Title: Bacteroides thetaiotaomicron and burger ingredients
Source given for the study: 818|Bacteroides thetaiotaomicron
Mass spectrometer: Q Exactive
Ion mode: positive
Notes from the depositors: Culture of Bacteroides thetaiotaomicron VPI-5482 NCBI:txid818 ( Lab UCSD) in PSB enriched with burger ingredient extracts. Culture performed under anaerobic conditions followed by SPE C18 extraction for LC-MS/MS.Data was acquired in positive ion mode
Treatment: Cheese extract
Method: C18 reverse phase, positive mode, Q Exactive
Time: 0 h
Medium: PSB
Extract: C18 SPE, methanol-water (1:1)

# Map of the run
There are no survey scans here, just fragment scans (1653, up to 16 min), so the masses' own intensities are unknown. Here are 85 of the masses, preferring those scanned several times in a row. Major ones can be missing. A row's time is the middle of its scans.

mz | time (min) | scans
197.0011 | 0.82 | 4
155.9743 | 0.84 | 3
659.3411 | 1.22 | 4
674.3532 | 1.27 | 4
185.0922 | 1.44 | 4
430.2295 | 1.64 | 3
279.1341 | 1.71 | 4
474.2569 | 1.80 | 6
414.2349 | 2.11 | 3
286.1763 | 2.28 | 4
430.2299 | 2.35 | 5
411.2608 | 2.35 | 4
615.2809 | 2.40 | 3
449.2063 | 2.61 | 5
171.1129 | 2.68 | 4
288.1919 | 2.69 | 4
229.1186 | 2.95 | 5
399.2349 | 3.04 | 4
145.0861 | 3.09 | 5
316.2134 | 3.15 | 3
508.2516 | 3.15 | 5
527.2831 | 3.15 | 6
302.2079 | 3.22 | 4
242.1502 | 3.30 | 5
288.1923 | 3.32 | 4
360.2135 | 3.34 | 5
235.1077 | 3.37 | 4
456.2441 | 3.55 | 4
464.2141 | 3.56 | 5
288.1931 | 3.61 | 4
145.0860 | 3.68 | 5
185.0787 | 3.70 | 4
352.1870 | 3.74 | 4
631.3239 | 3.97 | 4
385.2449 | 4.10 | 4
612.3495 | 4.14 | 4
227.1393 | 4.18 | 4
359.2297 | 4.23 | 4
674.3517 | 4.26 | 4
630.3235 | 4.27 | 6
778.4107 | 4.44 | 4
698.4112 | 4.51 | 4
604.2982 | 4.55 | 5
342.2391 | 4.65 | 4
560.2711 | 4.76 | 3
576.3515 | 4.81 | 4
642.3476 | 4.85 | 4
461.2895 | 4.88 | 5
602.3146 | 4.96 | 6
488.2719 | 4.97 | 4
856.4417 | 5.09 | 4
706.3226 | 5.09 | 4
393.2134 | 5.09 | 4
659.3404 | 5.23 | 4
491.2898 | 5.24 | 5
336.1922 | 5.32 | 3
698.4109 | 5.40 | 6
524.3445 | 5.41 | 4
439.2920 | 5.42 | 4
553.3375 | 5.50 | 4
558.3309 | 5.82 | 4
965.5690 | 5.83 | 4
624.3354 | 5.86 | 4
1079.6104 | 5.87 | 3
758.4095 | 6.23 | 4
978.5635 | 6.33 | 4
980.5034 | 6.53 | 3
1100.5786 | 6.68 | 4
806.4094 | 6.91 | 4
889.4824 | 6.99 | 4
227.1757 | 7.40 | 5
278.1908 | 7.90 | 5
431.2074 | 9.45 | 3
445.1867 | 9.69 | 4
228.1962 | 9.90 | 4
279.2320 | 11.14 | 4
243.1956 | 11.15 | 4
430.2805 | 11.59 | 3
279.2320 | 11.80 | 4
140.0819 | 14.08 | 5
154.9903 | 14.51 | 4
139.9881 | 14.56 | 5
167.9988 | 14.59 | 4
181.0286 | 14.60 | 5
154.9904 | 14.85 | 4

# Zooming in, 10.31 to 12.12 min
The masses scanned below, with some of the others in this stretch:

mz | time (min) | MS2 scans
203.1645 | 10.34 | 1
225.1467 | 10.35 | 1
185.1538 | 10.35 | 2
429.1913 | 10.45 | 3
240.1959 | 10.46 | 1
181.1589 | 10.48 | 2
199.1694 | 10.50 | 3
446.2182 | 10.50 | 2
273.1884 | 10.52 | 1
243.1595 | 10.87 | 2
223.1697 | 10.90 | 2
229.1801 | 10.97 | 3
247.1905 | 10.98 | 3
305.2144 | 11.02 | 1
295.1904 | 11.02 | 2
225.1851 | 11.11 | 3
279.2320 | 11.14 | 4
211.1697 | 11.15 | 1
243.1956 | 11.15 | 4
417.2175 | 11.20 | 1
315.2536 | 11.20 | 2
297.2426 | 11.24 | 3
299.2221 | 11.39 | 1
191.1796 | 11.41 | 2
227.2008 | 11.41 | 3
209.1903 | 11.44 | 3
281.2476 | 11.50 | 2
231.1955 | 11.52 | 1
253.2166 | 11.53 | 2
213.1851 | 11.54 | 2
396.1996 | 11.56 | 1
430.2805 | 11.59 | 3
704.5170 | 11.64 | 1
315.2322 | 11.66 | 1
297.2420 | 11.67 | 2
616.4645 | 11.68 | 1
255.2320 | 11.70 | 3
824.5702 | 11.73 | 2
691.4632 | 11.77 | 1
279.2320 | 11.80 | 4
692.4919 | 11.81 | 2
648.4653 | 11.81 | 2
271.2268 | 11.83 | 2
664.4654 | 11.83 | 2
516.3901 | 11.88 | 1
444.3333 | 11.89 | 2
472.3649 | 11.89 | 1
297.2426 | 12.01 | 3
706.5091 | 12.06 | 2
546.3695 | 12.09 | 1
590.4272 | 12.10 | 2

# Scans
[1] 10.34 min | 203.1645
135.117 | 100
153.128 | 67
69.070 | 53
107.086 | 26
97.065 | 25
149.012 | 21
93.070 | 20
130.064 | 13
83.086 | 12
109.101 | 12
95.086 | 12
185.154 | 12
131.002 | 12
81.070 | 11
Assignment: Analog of 10-Hydroxydecanoic acid (O=C(O)CCCCCCCCCO); mass difference +14.0157, +CH2. 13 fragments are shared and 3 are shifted. Likely C11H22O3, observed as [M+H]+. Most simply one more CH2 (methylated form or homolog), position undetermined. Treat the relationship as a lead only.
Peak assignments: 153.128 = C10H17O+; 135.117 = C10H15+; 109.101 = C8H13+; 107.086 = C8H11+; 97.065 = C6H9O+; 95.086 = C7H11+; 93.070 = C7H9+; 83.086 = C6H11+; 81.070 = C6H9+; 69.070 = C5H9+

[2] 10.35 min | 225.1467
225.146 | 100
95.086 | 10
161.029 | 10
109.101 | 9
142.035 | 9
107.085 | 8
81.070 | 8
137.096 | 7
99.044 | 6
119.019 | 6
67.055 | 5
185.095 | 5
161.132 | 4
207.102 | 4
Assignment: Elutes with scan 1, and together they fit one molecule, C11H22O3, as [M+H]+ there and [M+Na]+ here. The ion is then C11H22NaO3+.
Peak assignments: 225.146 = precursor; 137.096 = C9H13O+; 109.101 = C8H13+; 107.085 = C8H11+; 99.044 = C5H7O2+; 95.086 = C7H11+; 81.070 = C6H9+; 67.055 = C5H7+

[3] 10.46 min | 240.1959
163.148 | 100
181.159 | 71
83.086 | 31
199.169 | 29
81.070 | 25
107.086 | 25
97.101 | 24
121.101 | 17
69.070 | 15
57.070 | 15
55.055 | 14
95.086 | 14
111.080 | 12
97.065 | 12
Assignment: Best ion formula, uncertain: C14H26NO2+. (p = 0.67).
Peak assignments: 199.169 = C12H23O2+ (C2H3N lost); 181.159 = C12H21O+ (C2H5NO lost); 163.148 = C12H19+ (C2H7NO2 lost); 121.101 = C9H13+; 111.080 = C7H11O+; 107.086 = C8H11+; 97.101 = C7H13+; 97.065 = C6H9O+; 95.086 = C7H11+; 83.086 = C6H11+; 81.070 = C6H9+; 69.070 = C5H9+; 57.070 = C4H9+; 55.055 = C4H7+

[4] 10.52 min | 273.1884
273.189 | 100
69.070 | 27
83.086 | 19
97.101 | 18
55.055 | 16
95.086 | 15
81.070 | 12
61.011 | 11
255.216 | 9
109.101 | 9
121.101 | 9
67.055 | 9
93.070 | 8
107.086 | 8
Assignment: Candidate ion formulas, none certain: C15H29O2S+ 0.85. Assuming C15H29O2S+: peaks explained: 121.101 C9H13+, 109.101 C8H13+, 107.086 C8H11+, 97.101 C7H13+, 95.086 C7H11+, 93.070 C7H9+, 83.086 C6H11+, 81.070 C6H9+, 69.070 C5H9+, 67.055 C5H7+, 61.011 C2H5S+, 55.055 C4H7+.

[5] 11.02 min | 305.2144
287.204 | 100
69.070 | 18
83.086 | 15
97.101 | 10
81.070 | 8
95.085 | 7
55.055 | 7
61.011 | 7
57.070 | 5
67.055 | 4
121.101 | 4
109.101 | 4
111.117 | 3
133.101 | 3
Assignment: Likely formula C16H32O3S ([M+H]+, ion C16H33O3S+). (p = 0.96).
Peak assignments: 287.204 = C16H31O2S+ (H2O lost); 121.101 = C9H13+; 97.101 = C7H13+; 95.085 = C7H11+; 83.086 = C6H11+; 81.070 = C6H9+; 69.070 = C5H9+; 67.055 = C5H7+; 61.011 = C2H5S+; 57.070 = C4H9+; 55.055 = C4H7+

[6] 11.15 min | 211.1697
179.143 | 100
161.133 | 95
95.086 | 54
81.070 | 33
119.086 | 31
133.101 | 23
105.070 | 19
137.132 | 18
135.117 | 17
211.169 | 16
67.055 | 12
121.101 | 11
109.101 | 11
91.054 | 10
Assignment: A weak lead: FA 12:2 methyl ester, C13H22O2, [M+H]+. (p = 0.53).
Peak assignments: 211.169 = precursor; 179.143 = C12H19O+ (CH4O lost); 161.133 = C12H17+; 137.132 = C10H17+ (C3H6O2 lost); 135.117 = C10H15+ (C3H8O2 lost); 133.101 = C10H13+; 121.101 = C9H13+ (C4H10O2 lost); 109.101 = C8H13+; 105.070 = C8H9+; 95.086 = C7H11+; 91.054 = C7H7+; 81.070 = C6H9+; 67.055 = C5H7+

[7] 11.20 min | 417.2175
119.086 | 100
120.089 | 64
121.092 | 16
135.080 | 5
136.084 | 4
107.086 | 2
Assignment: Ion C26H29N2O3+; neutral C26H28N2O3, RDBE 14; structure open.
Peak assignments: 135.080 = C9H11O+; 119.086 = C9H11+

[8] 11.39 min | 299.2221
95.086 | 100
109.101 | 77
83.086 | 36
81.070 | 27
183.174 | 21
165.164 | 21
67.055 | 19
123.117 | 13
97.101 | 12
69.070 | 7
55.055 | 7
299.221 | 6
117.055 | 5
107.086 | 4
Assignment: Ion formula C17H31O4+; adduct and structure open. (p = 0.99).
Peak assignments: 299.221 = precursor; 183.174 = C12H23O+; 165.164 = C12H21+; 123.117 = C9H15+; 117.055 = C5H9O3+; 109.101 = C8H13+; 107.086 = C8H11+; 97.101 = C7H13+; 95.086 = C7H11+; 83.086 = C6H11+; 81.070 = C6H9+; 69.070 = C5H9+; 67.055 = C5H7+; 55.055 = C4H7+

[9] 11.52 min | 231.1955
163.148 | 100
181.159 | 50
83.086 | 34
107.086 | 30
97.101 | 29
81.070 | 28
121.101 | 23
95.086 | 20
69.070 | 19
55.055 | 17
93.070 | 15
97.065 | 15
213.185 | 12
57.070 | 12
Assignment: Precursor loses H2O to 213.185. Small ions: 97.101 C7H13+, 83.086 C6H11+, 69.070 C5H9+, 57.070 C4H9+, 55.055 C4H7+.

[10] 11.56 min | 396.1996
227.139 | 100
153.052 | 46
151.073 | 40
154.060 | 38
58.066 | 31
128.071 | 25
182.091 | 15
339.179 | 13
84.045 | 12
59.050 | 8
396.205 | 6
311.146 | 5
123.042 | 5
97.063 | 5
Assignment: Small ions: 128.071 C6H10NO2+, 84.045 C4H6NO+, 59.050 C3H7O+, 58.066 C3H8N+.

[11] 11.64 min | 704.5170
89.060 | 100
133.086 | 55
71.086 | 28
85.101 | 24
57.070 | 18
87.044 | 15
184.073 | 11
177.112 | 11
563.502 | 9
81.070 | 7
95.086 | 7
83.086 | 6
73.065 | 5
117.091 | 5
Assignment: Ion formula C34H74NO13+; adduct and structure open. (p = 0.99). Likely class: Organooxygen compounds.
Peak assignments: 177.112 = C8H17O4+; 133.086 = C6H13O3+; 117.091 = C6H13O2+; 95.086 = C7H11+; 89.060 = C4H9O2+; 87.044 = C4H7O2+; 85.101 = C6H13+; 83.086 = C6H11+; 81.070 = C6H9+; 73.065 = C4H9O+; 71.086 = C5H11+; 57.070 = C4H9+

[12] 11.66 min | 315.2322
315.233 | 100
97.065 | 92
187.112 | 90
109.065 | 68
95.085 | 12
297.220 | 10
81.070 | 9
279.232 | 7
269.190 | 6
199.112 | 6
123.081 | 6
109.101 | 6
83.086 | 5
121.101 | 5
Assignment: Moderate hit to progesterone, C1CC2C3CCC4=CC(=O)CCC4(C)C3CCC2(C)C1C(C)=O; C21H30O2 as [M+H]+. The formula is firmer than the structure. Could also be CC(=O)C1CCC2C3CC=C4CC(=O)CCC4(C)C3CCC12C.
Peak assignments: 315.233 = precursor; 123.081 = C8H11O+; 121.101 = C9H13+; 109.065 = C7H9O+; 97.065 = C6H9O+; 95.085 = C7H11+; 81.070 = C6H9+

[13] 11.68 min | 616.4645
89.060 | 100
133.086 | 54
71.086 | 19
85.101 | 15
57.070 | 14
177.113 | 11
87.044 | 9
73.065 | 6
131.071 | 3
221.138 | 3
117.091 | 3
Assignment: Likely formula C30H62O11 ([M+NH4]+, ion C30H66NO11+). (p = 0.98).
Peak assignments: 177.113 = C8H17O4+; 133.086 = C6H13O3+; 89.060 = C4H9O2+; 87.044 = C4H7O2+; 85.101 = C6H13+; 73.065 = C4H9O+; 71.086 = C5H11+; 57.070 = C4H9+
Chance of each structure for C30H62O11 [M+NH4]+: CCCCCCCCCCOCCOCCOCCOCCOCCOCCOCCOCCOCCOCCO: 0.46; something else: 0.54

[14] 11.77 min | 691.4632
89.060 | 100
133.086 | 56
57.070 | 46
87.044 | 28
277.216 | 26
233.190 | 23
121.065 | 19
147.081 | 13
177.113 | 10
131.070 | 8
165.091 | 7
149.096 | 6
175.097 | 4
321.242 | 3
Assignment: Tentatively Octoxynol-11, CC(C)(C)CC(C)(C)c1ccc(OCCOCCOCCOCCOCCOCCOCCOCCOCCOCCOCCO)cc1 (C36H66O12, [M+H]+). (p = 0.53). Likely class: Benzene and substituted derivatives.
Peak assignments: 277.216 = C18H29O2+; 233.190 = C16H25O+; 177.113 = C8H17O4+; 165.091 = C10H13O2+; 149.096 = C10H13O+; 147.081 = C10H11O+; 133.086 = C6H13O3+; 131.070 = C6H11O3+; 121.065 = C8H9O+; 89.060 = C4H9O2+; 87.044 = C4H7O2+; 57.070 = C4H9+
Chance of each structure for C36H66O12 [M+H]+: Octoxynol-11, CC(C)(C)CC(C)(C)c1ccc(OCCOCCOCCOCCOCCOCCOCCOCCOCCOCCOCCO)cc1: 0.53; CCCCCCCCc1ccc(OCCOCCOCCOCCOCCOCCOCCOCCOCCOCCOCCO)cc1: 0.05; something else: 0.42

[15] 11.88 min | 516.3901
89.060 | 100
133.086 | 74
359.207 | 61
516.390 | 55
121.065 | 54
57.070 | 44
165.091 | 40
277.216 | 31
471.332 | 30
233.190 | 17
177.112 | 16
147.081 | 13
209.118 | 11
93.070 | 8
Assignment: Likely formula C28H50O7 ([M+NH4]+, ion C28H54NO7+). (p = 0.91).
Peak assignments: 516.390 = precursor; 471.332 = C26H47O7+ (C2H7N lost); 359.207 = C18H31O7+; 277.216 = C18H29O2+; 233.190 = C16H25O+; 209.118 = C12H17O3+; 165.091 = C10H13O2+; 147.081 = C10H11O+; 121.065 = C8H9O+; 93.070 = C7H9+; 57.070 = C4H9+

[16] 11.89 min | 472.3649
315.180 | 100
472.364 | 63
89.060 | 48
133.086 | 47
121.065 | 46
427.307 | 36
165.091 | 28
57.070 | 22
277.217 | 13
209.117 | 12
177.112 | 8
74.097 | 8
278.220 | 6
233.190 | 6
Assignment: Likely formula C26H46O6 ([M+NH4]+, ion C26H50NO6+). (p = 0.98).
Peak assignments: 472.364 = precursor; 427.307 = C24H43O6+ (C2H7N lost); 315.180 = C16H27O6+; 233.190 = C16H25O+; 209.117 = C12H17O3+; 165.091 = C10H13O2+; 121.065 = C8H9O+; 57.070 = C4H9+
Chance of each structure for C26H46O6 [M+NH4]+: CCOCCOCCOCCOCCOCCOc1ccc(C(C)(C)CC(C)(C)C)cc1: 0.50; something else: 0.50

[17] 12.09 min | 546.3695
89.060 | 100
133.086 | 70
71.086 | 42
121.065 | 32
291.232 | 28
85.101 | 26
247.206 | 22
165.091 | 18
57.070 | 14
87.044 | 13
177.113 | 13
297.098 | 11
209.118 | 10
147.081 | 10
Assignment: Small ions: 133.086 C6H13O3+, 121.065 C8H9O+, 89.060 C4H9O2+, 87.044 C4H7O2+, 85.101 C6H13+, 71.086 C5H11+, 57.070 C4H9+. Possible markers: 133.086 (polyethylene glycol unit), 89.060 (polyethylene glycol unit).

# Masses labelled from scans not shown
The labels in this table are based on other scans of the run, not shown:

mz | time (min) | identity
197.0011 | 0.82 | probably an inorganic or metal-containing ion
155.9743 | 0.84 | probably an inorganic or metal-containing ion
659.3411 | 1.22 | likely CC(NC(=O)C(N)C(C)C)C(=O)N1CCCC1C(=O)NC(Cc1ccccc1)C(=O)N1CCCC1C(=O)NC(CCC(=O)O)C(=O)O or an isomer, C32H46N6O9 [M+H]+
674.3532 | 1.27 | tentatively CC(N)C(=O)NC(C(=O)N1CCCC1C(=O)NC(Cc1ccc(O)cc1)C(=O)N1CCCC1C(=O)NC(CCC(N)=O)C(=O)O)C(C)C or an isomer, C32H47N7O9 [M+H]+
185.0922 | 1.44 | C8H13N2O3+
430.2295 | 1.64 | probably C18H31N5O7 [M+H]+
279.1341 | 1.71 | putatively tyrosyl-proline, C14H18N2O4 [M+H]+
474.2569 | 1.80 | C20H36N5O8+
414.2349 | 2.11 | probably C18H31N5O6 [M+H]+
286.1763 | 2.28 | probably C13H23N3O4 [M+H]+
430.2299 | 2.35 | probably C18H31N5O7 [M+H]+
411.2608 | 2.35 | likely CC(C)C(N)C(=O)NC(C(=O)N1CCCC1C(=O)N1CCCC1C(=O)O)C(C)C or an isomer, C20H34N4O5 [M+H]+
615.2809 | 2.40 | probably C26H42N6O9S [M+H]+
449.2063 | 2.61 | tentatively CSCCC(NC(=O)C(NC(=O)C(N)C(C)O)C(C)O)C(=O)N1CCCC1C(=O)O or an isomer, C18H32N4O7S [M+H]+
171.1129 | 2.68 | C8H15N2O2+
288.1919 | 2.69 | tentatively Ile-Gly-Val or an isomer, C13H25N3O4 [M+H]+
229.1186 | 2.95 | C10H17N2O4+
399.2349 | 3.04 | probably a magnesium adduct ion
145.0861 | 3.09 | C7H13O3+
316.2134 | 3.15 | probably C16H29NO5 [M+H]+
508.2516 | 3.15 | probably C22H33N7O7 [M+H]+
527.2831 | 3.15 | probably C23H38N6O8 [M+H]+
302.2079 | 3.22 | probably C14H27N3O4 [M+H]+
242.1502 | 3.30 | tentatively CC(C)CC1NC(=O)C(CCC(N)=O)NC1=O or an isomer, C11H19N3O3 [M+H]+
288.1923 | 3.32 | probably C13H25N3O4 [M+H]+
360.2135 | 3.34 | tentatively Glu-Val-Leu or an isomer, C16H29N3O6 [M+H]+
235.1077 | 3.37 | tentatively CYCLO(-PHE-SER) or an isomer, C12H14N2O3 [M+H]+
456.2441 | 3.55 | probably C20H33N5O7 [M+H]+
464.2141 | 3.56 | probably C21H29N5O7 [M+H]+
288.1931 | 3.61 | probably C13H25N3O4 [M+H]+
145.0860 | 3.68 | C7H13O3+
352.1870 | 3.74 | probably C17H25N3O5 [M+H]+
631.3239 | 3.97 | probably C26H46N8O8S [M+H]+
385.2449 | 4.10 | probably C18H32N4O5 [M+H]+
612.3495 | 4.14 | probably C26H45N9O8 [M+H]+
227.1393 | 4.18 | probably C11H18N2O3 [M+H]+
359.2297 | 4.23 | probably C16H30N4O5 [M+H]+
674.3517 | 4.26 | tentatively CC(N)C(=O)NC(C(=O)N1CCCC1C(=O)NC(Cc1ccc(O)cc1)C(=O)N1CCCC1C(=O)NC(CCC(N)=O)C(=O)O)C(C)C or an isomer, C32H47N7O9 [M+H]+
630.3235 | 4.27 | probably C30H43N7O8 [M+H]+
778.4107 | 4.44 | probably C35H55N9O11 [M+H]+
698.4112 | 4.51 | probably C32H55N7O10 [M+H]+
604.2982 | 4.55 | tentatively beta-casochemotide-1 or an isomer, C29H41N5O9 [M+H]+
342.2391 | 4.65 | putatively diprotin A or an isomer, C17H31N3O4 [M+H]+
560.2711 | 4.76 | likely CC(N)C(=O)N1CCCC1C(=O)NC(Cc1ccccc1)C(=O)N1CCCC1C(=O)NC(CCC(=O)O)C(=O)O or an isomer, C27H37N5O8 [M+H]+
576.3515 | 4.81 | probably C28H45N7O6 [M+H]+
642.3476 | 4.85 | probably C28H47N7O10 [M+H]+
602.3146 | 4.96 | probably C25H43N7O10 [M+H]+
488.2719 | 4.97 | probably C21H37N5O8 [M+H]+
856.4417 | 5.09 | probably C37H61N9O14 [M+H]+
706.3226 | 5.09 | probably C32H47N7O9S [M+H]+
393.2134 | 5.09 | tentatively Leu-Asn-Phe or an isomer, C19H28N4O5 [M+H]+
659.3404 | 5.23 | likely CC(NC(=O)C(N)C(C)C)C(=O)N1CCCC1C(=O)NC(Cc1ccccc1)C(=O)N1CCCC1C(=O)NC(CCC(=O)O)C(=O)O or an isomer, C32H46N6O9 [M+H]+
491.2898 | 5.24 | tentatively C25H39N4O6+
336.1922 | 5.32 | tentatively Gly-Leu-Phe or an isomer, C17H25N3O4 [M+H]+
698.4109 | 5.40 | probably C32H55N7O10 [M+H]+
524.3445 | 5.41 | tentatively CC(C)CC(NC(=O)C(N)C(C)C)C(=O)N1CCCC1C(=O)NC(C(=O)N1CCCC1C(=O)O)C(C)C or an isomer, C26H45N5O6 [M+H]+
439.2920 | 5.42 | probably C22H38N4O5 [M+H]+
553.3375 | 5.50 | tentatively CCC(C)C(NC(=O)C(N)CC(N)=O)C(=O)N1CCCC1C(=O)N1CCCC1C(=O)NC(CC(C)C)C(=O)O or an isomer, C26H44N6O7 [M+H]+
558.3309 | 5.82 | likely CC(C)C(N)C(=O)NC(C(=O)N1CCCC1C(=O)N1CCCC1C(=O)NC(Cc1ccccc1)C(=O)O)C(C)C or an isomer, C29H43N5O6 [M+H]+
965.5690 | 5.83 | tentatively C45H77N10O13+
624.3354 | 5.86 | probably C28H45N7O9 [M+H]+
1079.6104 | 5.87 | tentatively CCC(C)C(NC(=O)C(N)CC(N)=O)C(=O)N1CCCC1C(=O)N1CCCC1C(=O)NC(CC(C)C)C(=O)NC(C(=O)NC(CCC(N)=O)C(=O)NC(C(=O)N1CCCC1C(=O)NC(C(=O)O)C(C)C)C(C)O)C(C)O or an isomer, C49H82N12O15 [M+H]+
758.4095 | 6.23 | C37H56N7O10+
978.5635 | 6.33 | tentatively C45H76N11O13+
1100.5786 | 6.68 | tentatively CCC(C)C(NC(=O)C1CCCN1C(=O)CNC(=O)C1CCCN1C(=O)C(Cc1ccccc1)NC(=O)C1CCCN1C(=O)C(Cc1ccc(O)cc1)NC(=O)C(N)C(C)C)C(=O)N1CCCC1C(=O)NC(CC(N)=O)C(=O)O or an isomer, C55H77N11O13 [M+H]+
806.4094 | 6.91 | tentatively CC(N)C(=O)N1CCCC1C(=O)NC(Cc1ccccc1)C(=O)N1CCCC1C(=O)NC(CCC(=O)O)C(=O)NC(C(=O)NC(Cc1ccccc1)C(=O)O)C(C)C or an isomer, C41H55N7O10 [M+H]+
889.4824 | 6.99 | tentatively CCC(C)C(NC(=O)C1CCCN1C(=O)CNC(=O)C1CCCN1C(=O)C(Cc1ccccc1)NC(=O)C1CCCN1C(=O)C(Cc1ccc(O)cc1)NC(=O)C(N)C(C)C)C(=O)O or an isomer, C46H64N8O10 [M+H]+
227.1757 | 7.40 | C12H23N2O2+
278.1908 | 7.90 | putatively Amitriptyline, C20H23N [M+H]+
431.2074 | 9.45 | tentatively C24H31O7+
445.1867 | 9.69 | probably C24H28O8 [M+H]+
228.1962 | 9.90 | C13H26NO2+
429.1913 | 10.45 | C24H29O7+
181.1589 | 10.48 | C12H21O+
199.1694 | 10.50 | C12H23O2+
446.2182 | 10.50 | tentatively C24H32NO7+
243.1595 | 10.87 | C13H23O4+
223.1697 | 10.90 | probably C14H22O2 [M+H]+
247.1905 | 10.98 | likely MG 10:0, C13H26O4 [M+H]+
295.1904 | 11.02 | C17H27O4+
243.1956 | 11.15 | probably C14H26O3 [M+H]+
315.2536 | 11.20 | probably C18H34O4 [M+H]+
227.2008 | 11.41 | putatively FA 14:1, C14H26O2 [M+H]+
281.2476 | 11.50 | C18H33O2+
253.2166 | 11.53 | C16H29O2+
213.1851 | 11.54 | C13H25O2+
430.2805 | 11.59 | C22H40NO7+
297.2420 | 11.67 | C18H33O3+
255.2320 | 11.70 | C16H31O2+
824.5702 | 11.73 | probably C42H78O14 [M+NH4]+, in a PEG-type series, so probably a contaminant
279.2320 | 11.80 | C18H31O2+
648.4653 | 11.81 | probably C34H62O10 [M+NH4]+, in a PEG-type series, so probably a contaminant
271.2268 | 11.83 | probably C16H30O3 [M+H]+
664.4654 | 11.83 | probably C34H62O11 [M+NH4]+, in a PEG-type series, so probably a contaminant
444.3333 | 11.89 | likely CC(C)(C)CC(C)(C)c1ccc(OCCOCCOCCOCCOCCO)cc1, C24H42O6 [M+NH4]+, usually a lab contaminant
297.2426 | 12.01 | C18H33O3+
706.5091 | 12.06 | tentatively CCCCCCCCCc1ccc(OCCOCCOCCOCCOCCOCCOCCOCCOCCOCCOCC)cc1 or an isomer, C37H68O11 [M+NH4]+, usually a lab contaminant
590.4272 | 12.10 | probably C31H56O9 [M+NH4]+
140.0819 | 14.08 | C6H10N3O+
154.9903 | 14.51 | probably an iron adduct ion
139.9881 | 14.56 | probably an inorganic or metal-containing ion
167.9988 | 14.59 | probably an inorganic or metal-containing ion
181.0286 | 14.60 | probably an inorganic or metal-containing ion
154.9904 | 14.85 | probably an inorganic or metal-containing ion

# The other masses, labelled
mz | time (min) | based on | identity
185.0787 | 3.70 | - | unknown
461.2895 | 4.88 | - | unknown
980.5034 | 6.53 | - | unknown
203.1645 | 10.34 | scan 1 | probably C11H22O3 [M+H]+
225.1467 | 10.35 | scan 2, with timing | probably [M+Na]+ of the molecule that gives 203.1645 (C11H22O3)
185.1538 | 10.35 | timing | probably [M+H-H2O]+ of the molecule that gives 203.1645 (C11H22O3)
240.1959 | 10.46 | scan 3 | tentatively C14H26NO2+
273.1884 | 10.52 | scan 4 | unknown
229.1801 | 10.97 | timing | probably [M+H-H2O]+ of the molecule that gives 247.1905 (likely MG 10:0)
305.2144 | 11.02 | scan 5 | probably C16H32O3S [M+H]+
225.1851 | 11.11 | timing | probably [M+H-H2O]+ of the molecule that gives 243.1956 (C14H26O3)
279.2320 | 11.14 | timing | probably [M+H-2H2O]+ of the molecule that gives 315.2536 (C18H34O4)
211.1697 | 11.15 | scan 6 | tentatively FA 12:2 methyl ester, C13H22O2 [M+H]+
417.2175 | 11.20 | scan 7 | C26H29N2O3+
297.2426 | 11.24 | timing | probably [M+H-H2O]+ of the molecule that gives 315.2536 (C18H34O4)
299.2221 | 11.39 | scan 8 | C17H31O4+
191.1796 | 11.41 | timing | probably [M+H-2H2O]+ of the molecule that gives 227.2008 (putatively FA 14:1)
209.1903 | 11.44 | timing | probably [M+H-H2O]+ of the molecule that gives 227.2008 (putatively FA 14:1)
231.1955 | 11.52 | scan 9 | unknown
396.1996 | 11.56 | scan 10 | unknown
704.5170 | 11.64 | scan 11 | C34H74NO13+, in a PEG-type series, so probably a contaminant
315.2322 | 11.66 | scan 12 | tentatively progesterone or an isomer, C21H30O2 [M+H]+
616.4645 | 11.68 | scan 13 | probably C30H62O11 [M+NH4]+, in a PEG-type series, so probably a contaminant
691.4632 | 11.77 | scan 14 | tentatively Octoxynol-11, C36H66O12 [M+H]+, usually a lab contaminant
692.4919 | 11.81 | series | likely a PEG-type polymer or detergent, in a series 44.026 Da apart in neutral mass
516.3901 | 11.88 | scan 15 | probably C28H50O7 [M+NH4]+, in a PEG-type series, so probably a contaminant
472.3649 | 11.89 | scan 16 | probably C26H46O6 [M+NH4]+, in a PEG-type series, so probably a contaminant
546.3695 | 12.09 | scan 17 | unknown

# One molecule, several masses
- At 10.34 min, 3 masses probably come from one molecule, C11H22O3: 203.1645 [M+H]+, 225.1467 [M+Na]+ and 185.1538 [M+H-H2O]+.
- At 10.98 min, 2 masses probably come from one molecule, likely MG 10:0 (C13H26O4): 247.1905 [M+H]+ and 229.1801 [M+H-H2O]+.
- At 11.15 min, 2 masses probably come from one molecule, C14H26O3: 243.1956 [M+H]+ and 225.1851 [M+H-H2O]+.
- At 11.20 min, 3 masses probably come from one molecule, C18H34O4: 315.2536 [M+H]+, 297.2426 [M+H-H2O]+ and 279.2320 [M+H-2H2O]+.
- At 11.41 min, 3 masses probably come from one molecule, putatively FA 14:1 (C14H26O2): 227.2008 [M+H]+, 209.1903 [M+H-H2O]+ and 191.1796 [M+H-2H2O]+.